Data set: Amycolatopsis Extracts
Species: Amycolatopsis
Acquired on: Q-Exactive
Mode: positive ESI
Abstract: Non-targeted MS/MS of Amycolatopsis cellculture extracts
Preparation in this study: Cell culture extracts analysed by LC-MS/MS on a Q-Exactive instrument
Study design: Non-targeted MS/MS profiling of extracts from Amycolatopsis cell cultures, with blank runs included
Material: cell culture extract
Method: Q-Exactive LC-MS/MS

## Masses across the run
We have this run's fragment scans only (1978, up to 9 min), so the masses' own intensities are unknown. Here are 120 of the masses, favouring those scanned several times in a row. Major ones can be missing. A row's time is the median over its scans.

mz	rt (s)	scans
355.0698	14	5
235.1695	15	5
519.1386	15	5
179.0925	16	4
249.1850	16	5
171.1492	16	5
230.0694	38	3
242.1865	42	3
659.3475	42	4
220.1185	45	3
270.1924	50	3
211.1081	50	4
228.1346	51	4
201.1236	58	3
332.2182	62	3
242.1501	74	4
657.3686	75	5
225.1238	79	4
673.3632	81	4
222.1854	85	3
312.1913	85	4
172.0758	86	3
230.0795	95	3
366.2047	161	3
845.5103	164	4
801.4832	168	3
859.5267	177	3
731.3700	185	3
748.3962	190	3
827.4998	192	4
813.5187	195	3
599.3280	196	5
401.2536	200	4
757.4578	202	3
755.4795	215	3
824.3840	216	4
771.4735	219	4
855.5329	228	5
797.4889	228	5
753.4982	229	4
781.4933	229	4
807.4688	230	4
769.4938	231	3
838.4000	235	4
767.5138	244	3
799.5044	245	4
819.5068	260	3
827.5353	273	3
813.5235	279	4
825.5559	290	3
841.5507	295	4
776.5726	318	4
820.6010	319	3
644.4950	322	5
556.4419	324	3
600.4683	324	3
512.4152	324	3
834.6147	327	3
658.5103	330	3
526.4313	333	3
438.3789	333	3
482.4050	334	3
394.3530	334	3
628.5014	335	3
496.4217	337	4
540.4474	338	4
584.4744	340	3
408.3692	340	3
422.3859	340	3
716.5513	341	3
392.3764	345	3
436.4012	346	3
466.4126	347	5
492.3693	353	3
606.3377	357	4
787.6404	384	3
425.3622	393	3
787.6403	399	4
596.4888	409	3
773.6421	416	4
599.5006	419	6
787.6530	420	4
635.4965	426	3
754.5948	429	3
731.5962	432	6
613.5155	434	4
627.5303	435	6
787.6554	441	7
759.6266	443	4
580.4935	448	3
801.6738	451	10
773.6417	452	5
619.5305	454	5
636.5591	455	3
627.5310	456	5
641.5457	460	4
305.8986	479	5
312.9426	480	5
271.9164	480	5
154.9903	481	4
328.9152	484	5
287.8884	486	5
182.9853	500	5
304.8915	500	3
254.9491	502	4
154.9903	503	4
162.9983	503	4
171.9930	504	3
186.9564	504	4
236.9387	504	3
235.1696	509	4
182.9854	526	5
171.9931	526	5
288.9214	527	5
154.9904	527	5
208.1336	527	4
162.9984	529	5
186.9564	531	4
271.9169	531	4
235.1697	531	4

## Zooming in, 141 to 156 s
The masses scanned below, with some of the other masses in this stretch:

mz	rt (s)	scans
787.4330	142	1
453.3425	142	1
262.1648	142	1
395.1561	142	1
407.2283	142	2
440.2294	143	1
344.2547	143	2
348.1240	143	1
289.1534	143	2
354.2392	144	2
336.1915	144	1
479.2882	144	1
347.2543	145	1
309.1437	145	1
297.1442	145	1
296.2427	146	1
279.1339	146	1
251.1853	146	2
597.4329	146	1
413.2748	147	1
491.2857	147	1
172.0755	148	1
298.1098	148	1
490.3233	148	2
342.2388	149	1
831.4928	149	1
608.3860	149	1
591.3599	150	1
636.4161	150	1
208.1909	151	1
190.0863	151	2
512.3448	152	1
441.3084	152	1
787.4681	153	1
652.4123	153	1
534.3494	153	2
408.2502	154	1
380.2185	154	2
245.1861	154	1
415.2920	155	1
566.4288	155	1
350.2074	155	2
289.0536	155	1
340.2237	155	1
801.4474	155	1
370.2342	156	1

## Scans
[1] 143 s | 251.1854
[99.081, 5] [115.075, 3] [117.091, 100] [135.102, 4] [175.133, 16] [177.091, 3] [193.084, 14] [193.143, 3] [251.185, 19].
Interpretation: Likely formula C12H26O5 ([M+H]+, ion C12H27O5+).
Assigned peaks:
  99.081 C6H11O+
  117.091 C6H13O2+
  135.102 C6H15O3+
  175.133 C9H19O3+ (loss of C3H8O2)
  251.185 precursor
Possible structures for C12H26O5 [M+H]+ (probability):
  CC(O)COCC(C)OC(C)COCC(C)O, p=29%
  Tetrapropylene glycol, CC(O)COC(C)COC(C)COC(C)CO, p=18%
  CC(O)COC(C)COCC(C)OCC(C)O, p=17%
  1-[2-[2-(2-hydroxypropoxy)propoxy]propoxy]propan-2-ol, CC(O)COCC(C)OCC(C)OCC(C)O, p=9%
  3-[3-[3-(3-hydroxypropoxy)propoxy]propoxy]propan-1-ol, OCCCOCCCOCCCOCCCO, p=9%
  not listed, p=18%

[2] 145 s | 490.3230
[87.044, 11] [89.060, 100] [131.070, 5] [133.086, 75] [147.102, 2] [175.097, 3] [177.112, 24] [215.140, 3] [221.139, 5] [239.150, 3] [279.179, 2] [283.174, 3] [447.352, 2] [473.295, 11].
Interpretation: Likely COCCOCCOCCOCCOCCOCCOCCOCCOCCOCCO (C21H44O11, [M+NH4]+). Class: Organooxygen compounds.
Assigned peaks:
  87.044 C4H7O2+
  89.060 C4H9O2+
  131.070 C6H11O3+
  133.086 C6H13O3+
  177.112 C8H17O4+
  221.139 C10H21O5+
  473.295 C21H45O11+ (loss of NH3)
Possible structures for C21H44O11 [M+NH4]+ (probability):
  COCCOCCOCCOCCOCCOCCOCCOCCOCCOCCO, p=71%
  not listed, p=29%

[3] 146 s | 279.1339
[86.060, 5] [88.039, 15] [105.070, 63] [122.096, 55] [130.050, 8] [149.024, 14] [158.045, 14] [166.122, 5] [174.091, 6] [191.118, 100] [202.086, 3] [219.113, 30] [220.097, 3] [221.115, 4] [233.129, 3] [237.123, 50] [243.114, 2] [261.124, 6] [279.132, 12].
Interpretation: Ion formula C14H19N2O4+; adduct and structure open. Class: Carboxylic acids and derivatives.
Assigned peaks:
  86.060 C4H8NO+
  88.039 C3H6NO2+
  105.070 C8H9+
  122.096 C8H12N+
  130.050 C5H8NO3+
  149.024 C8H5O3+
  158.045 C6H8NO4+
  166.122 C10H16NO+
  174.091 C11H12NO+
  191.118 C11H15N2O+ (loss of C3H4O3)
  219.113 C12H15N2O2+ (loss of C2H4O2)
  237.123 C12H17N2O3+ (loss of C2H2O)
  261.124 C14H17N2O3+ (loss of H2O)
  279.132 precursor

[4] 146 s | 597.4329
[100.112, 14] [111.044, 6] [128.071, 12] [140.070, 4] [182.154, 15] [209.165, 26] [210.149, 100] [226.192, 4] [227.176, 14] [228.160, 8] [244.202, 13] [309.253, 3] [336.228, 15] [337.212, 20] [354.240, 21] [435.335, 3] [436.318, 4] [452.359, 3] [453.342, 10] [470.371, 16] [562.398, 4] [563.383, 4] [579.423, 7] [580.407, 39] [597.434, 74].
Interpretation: Likely formula C30H56N6O6 ([M+H]+, ion C30H57N6O6+). Class: Fatty Acyls.
Assigned peaks:
  100.112 C6H14N+
  111.044 C6H7O2+
  128.071 C6H10NO2+
  182.154 C11H20NO+
  209.165 C12H21N2O+
  210.149 C12H20NO2+
  227.176 C12H23N2O2+
  228.160 C12H22NO3+
  244.202 C12H26N3O2+
  336.228 C18H30N3O3+
  337.212 C18H29N2O4+
  354.240 C18H32N3O4+
  436.318 C24H42N3O4+
  470.371 C24H48N5O4+
  562.398 C30H52N5O5+ (loss of H2O + NH3)
  579.423 C30H55N6O5+ (loss of H2O)
  580.407 C30H54N5O6+ (loss of NH3)
  597.434 precursor
Possible structures for C30H56N6O6 [M+H]+ (probability):
  NC(=O)CCCCC(=O)NCCCCCCNC(=O)CCCCC(=O)NCCCCCCNC(=O)CCCCC(N)=O (in silico), p=14%
  not listed, p=86%

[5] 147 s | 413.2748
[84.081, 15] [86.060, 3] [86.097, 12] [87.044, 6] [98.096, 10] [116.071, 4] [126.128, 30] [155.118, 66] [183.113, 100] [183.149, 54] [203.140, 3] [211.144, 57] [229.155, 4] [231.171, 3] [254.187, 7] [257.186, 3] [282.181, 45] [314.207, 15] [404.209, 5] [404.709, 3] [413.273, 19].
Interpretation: Best ion formula, uncertain: C20H37N4O5+.
Assigned peaks:
  84.081 C5H10N+
  86.097 C5H12N+
  87.044 C4H7O2+
  98.096 C6H12N+
  126.128 C8H16N+
  155.118 C8H15N2O+
  183.113 C9H15N2O2+
  183.149 C10H19N2O+
  211.144 C11H19N2O2+
  229.155 C11H21N2O3+
  254.187 C13H24N3O2+
  282.181 C14H24N3O3+
  314.207 C15H28N3O4+ (loss of C5H9NO)
  413.273 precursor

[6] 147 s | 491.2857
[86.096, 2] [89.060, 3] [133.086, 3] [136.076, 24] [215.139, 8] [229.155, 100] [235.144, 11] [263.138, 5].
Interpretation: Ion formula C25H39N4O6+; adduct and structure open. Class: Carboxylic acids and derivatives.
Assigned peaks:
  136.076 C8H10NO+
  215.139 C10H19N2O3+
  229.155 C11H21N2O3+
  235.144 C13H19N2O2+
  263.138 C14H19N2O3+

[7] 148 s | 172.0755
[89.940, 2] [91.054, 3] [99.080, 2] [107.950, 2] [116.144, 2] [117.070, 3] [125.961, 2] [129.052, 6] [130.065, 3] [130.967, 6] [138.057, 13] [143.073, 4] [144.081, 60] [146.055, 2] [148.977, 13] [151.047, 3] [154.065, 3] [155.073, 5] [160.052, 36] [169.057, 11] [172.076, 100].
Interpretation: Likely formula C11H9NO ([M+H]+, ion C11H10NO+).

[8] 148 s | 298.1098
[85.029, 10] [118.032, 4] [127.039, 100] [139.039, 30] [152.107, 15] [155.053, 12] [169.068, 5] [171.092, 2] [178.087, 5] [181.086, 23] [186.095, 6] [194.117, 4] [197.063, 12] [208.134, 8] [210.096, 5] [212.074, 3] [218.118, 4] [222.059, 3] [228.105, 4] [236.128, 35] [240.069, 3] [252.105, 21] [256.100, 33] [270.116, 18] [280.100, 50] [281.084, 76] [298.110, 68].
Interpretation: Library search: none. Tentative formulas, best first: C14H20NO4S+, score 0.86. If C14H20NO4S+: fragments: 281.084 C14H17O4S+, 280.100 C14H18NO3S+, 270.116 C13H20NO3S+, 256.100 C12H18NO3S+, 252.105 C13H18NO2S+, 236.128 C13H18NO3+, 210.096 C11H16NOS+, 208.134 C12H18NO2+, 197.063 C10H13O2S+, 186.095 C9H16NOS+, 181.086 C10H13O3+, 178.087 C10H12NO2+, 169.068 C9H13OS+, 155.053 C8H11OS+, 152.107 C9H14NO+, 139.039 C7H7O3+, 127.039 C6H7O3+, 118.032 C4H8NOS+, 85.029 C4H5O2+. Losses from the precursor: NH3 to 281.084, H2O to 280.100, C2H2O to 256.100, CH2O2 to 252.105.

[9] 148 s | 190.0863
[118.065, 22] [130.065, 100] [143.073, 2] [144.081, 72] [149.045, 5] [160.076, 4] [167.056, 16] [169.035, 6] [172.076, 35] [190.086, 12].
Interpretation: Likely formula C11H11NO2 ([M+H]+, ion C11H12NO2+). Class: Indoles and derivatives.
Assigned peaks:
  118.065 C8H8N+ (loss of C3H4O2)
  130.065 C9H8N+ (loss of C2H4O2)
  144.081 C10H10N+ (loss of CH2O2)
  172.076 C11H10NO+ (loss of H2O)
  190.086 precursor
Possible structures for C11H11NO2 [M+H]+ (probability):
  2-hydroxy-3-(1H-indol-3-yl)propanal, O=CC(O)Cc1c[nH]c2ccccc12, p=25%
  2-hydroxy-3-(1H-indol-2-yl)propanal, O=CC(O)Cc1cc2ccccc2[nH]1, p=5%
  not listed, p=70%

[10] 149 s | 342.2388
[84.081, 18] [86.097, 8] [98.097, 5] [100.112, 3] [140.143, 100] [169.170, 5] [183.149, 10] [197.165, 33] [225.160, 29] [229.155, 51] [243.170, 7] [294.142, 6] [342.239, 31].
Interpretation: Likely formula C17H31N3O4 ([M+H]+, ion C17H32N3O4+). Class: Carboxylic acids and derivatives.
Assigned peaks:
  84.081 C5H10N+
  86.097 C5H12N+
  98.097 C6H12N+
  140.143 C9H18N+
  169.170 C10H21N2+
  183.149 C10H19N2O+
  197.165 C11H21N2O+
  225.160 C12H21N2O2+
  229.155 C11H21N2O3+
  243.170 C12H23N2O3+ (loss of C5H9NO)
  342.239 precursor

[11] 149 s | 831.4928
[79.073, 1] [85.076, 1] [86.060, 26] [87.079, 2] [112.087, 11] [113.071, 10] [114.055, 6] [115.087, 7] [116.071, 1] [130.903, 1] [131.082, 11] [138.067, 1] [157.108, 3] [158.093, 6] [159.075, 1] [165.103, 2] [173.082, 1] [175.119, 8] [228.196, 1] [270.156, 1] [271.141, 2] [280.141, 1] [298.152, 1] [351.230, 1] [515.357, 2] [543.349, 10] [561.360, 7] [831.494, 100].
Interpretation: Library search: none. No formula scored well. Fragments with one fitting formula: 157.108 C6H13N4O+, 131.082 C5H11N2O2+, 115.087 C5H11N2O+, 114.055 C5H8NO2+, 113.071 C5H9N2O+, 86.060 C4H8NO+.

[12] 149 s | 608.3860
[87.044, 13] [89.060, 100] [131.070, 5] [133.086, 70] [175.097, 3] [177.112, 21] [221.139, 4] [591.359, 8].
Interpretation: Tentative: HO-PEG13-OH (C26H54O14, [M+NH4]+), OCCOCCOCCOCCOCCOCCOCCOCCOCCOCCOCCOCCOCCO, or a close isomer.
Assigned peaks:
  87.044 C4H7O2+
  89.060 C4H9O2+
  133.086 C6H13O3+
  177.112 C8H17O4+
  221.139 C10H21O5+

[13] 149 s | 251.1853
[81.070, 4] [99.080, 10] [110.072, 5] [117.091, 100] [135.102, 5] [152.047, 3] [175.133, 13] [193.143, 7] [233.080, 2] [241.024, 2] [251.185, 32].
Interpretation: Ion formula C12H27O5+; adduct and structure open. Class: Organooxygen compounds.
Assigned peaks:
  99.080 C6H11O+
  117.091 C6H13O2+
  135.102 C6H15O3+
  175.133 C9H19O3+ (loss of C3H8O2)
  193.143 C9H21O4+ (loss of C3H6O)
  251.185 precursor

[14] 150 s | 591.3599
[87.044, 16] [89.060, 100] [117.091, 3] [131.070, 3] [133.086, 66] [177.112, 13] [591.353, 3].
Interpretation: Elutes with scan 12, and together they fit one molecule, C26H54O14, as [M+NH4]+ there and [M+H]+ here. C26H54O14, seen as [M+H]+. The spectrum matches HO-PEG13-OH, O(CCOCCOCCOCCOCCO)CCOCCOCCOCCOCCOCCOCCOCCO (MSI level 2).
Assigned peaks:
  87.044 C4H7O2+
  89.060 C4H9O2+ from *CCOCCO
  117.091 C6H13O2+
  131.070 C6H11O3+
  133.086 C6H13O3+ from *CCOCCOCCO
  177.112 C8H17O4+ from *CCOCCOCCOCCO
  591.353 precursor

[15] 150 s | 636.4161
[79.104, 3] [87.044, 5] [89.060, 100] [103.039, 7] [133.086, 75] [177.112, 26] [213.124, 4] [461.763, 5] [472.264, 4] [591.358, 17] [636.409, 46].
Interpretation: Likely formula C28H58O14 ([M+NH4]+, ion C28H62NO14+). Class: Organooxygen compounds.
Assigned peaks:
  87.044 C4H7O2+
  89.060 C4H9O2+
  103.039 C4H7O3+
  133.086 C6H13O3+
  177.112 C8H17O4+
  591.358 C26H55O14+ (loss of C2H7N)
Possible structures for C28H58O14 [M+NH4]+ (probability):
  CCOCCOCCOCCOCCOCCOCCOCCOCCOCCOCCOCCOCCOCCO, p=19%
  OCCOCCOCCOCCOCCOCCOCCCCOCCOCCOCCOCCOCCOCCO (in silico), p=13%
  not listed, p=68%

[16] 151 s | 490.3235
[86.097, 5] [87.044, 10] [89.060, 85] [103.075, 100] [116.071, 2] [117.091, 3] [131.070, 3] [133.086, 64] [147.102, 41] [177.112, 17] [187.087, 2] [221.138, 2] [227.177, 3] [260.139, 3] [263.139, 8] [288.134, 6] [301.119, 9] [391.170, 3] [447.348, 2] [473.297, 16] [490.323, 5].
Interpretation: Ion formula C21H48NO11+; adduct and structure open. Class: Organooxygen compounds.
Assigned peaks:
  87.044 C4H7O2+
  89.060 C4H9O2+
  103.075 C5H11O2+
  133.086 C6H13O3+
  147.102 C7H15O3+
  177.112 C8H17O4+
  473.297 C21H45O11+ (loss of NH3)
  490.323 precursor

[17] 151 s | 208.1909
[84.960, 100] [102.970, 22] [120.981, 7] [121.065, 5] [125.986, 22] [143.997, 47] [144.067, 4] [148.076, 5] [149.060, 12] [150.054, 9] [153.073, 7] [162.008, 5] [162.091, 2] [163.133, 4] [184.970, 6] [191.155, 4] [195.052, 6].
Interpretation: Best ion formula, uncertain: C10H26NO3+. This spectrum alone may not be enough to confirm it. Much of the strong signal is not assigned to this ion.

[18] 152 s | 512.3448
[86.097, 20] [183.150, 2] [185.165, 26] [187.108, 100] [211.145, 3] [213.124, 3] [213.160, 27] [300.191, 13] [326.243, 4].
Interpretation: Likely formula C25H45N5O6 ([M+H]+, ion C25H46N5O6+).
Assigned peaks:
  86.097 C5H12N+
  185.165 C10H21N2O+
  187.108 C8H15N2O3+
  213.160 C11H21N2O2+
  300.191 C14H26N3O4+

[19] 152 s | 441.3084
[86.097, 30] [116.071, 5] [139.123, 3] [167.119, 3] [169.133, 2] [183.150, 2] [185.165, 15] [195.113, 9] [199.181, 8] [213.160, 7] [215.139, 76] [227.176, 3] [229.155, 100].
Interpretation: Likely formula C22H40N4O5 ([M+H]+, ion C22H41N4O5+).
Assigned peaks:
  86.097 C5H12N+
  116.071 C5H10NO2+
  185.165 C10H21N2O+
  195.113 C10H15N2O2+
  199.181 C11H23N2O+
  213.160 C11H21N2O2+
  215.139 C10H19N2O3+
  229.155 C11H21N2O3+

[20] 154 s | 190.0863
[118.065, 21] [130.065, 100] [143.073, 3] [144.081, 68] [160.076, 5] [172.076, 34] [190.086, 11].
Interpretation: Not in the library, but it fragments like Indolelactic acid (O=C(O)C(O)Cc1c[nH]c2ccccc12) offset by -15.9949 = -O. That gives C11H11NO2 ([M+H]+). Treat the relationship as a lead only.
Assigned peaks:
  118.065 C8H8N+ (loss of C3H4O2)
  130.065 C9H8N+ (loss of C2H4O2)
  144.081 C10H10N+ (loss of CH2O2)
  160.076 C10H10NO+ (loss of CH2O)
  172.076 C11H10NO+ (loss of H2O)
  190.086 precursor

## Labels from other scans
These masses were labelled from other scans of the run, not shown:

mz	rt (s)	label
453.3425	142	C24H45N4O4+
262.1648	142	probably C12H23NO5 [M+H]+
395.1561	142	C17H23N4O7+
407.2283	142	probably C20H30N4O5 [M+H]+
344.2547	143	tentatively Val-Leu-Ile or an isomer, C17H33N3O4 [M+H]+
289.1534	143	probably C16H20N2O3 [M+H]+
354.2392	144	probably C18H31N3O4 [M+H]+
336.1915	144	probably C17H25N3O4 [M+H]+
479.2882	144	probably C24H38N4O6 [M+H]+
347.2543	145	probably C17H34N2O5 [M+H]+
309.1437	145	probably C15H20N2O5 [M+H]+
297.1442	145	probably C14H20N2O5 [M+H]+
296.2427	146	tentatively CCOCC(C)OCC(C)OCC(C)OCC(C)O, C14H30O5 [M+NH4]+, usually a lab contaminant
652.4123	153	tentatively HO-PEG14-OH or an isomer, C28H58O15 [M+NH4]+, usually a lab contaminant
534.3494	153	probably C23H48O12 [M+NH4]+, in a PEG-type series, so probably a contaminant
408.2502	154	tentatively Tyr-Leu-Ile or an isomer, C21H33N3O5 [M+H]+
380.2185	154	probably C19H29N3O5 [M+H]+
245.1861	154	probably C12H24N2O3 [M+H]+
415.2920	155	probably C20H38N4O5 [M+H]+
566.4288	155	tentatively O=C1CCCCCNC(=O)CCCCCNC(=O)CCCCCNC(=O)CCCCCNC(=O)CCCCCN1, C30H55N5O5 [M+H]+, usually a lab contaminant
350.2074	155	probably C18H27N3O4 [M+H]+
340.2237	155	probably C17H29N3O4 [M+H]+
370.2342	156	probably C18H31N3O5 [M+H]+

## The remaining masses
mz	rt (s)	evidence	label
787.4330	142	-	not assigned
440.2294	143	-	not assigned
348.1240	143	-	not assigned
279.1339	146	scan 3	C14H19N2O4+
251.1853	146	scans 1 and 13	probably C12H26O5 [M+H]+
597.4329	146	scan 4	probably C30H56N6O6 [M+H]+
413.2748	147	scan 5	tentatively C20H37N4O5+
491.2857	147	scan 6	C25H39N4O6+
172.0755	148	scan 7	probably C11H9NO [M+H]+
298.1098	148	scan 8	not assigned
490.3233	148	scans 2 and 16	likely COCCOCCOCCOCCOCCOCCOCCOCCOCCOCCO, C21H44O11 [M+NH4]+, usually a lab contaminant
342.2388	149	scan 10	probably C17H31N3O4 [M+H]+
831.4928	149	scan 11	not assigned
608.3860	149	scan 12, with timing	probably [M+NH4]+ of the molecule that gives 591.3599 (putatively HO-PEG13-OH), usually a lab contaminant
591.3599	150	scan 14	putatively HO-PEG13-OH, C26H54O14 [M+H]+, usually a lab contaminant
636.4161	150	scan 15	probably C28H58O14 [M+NH4]+
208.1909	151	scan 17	tentatively C10H26NO3+ (the spectrum may be mixed)
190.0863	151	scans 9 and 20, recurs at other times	probably C11H11NO2 [M+H]+ (perhaps background, or a peak's tail)
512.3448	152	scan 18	probably C25H45N5O6 [M+H]+
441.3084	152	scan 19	probably C22H40N4O5 [M+H]+
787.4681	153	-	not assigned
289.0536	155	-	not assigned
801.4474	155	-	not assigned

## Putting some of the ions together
- At 150 s, 2 masses probably come from one molecule, putatively HO-PEG13-OH (C26H54O14), usually a lab contaminant: 591.3599 [M+H]+ and 608.3860 [M+NH4]+.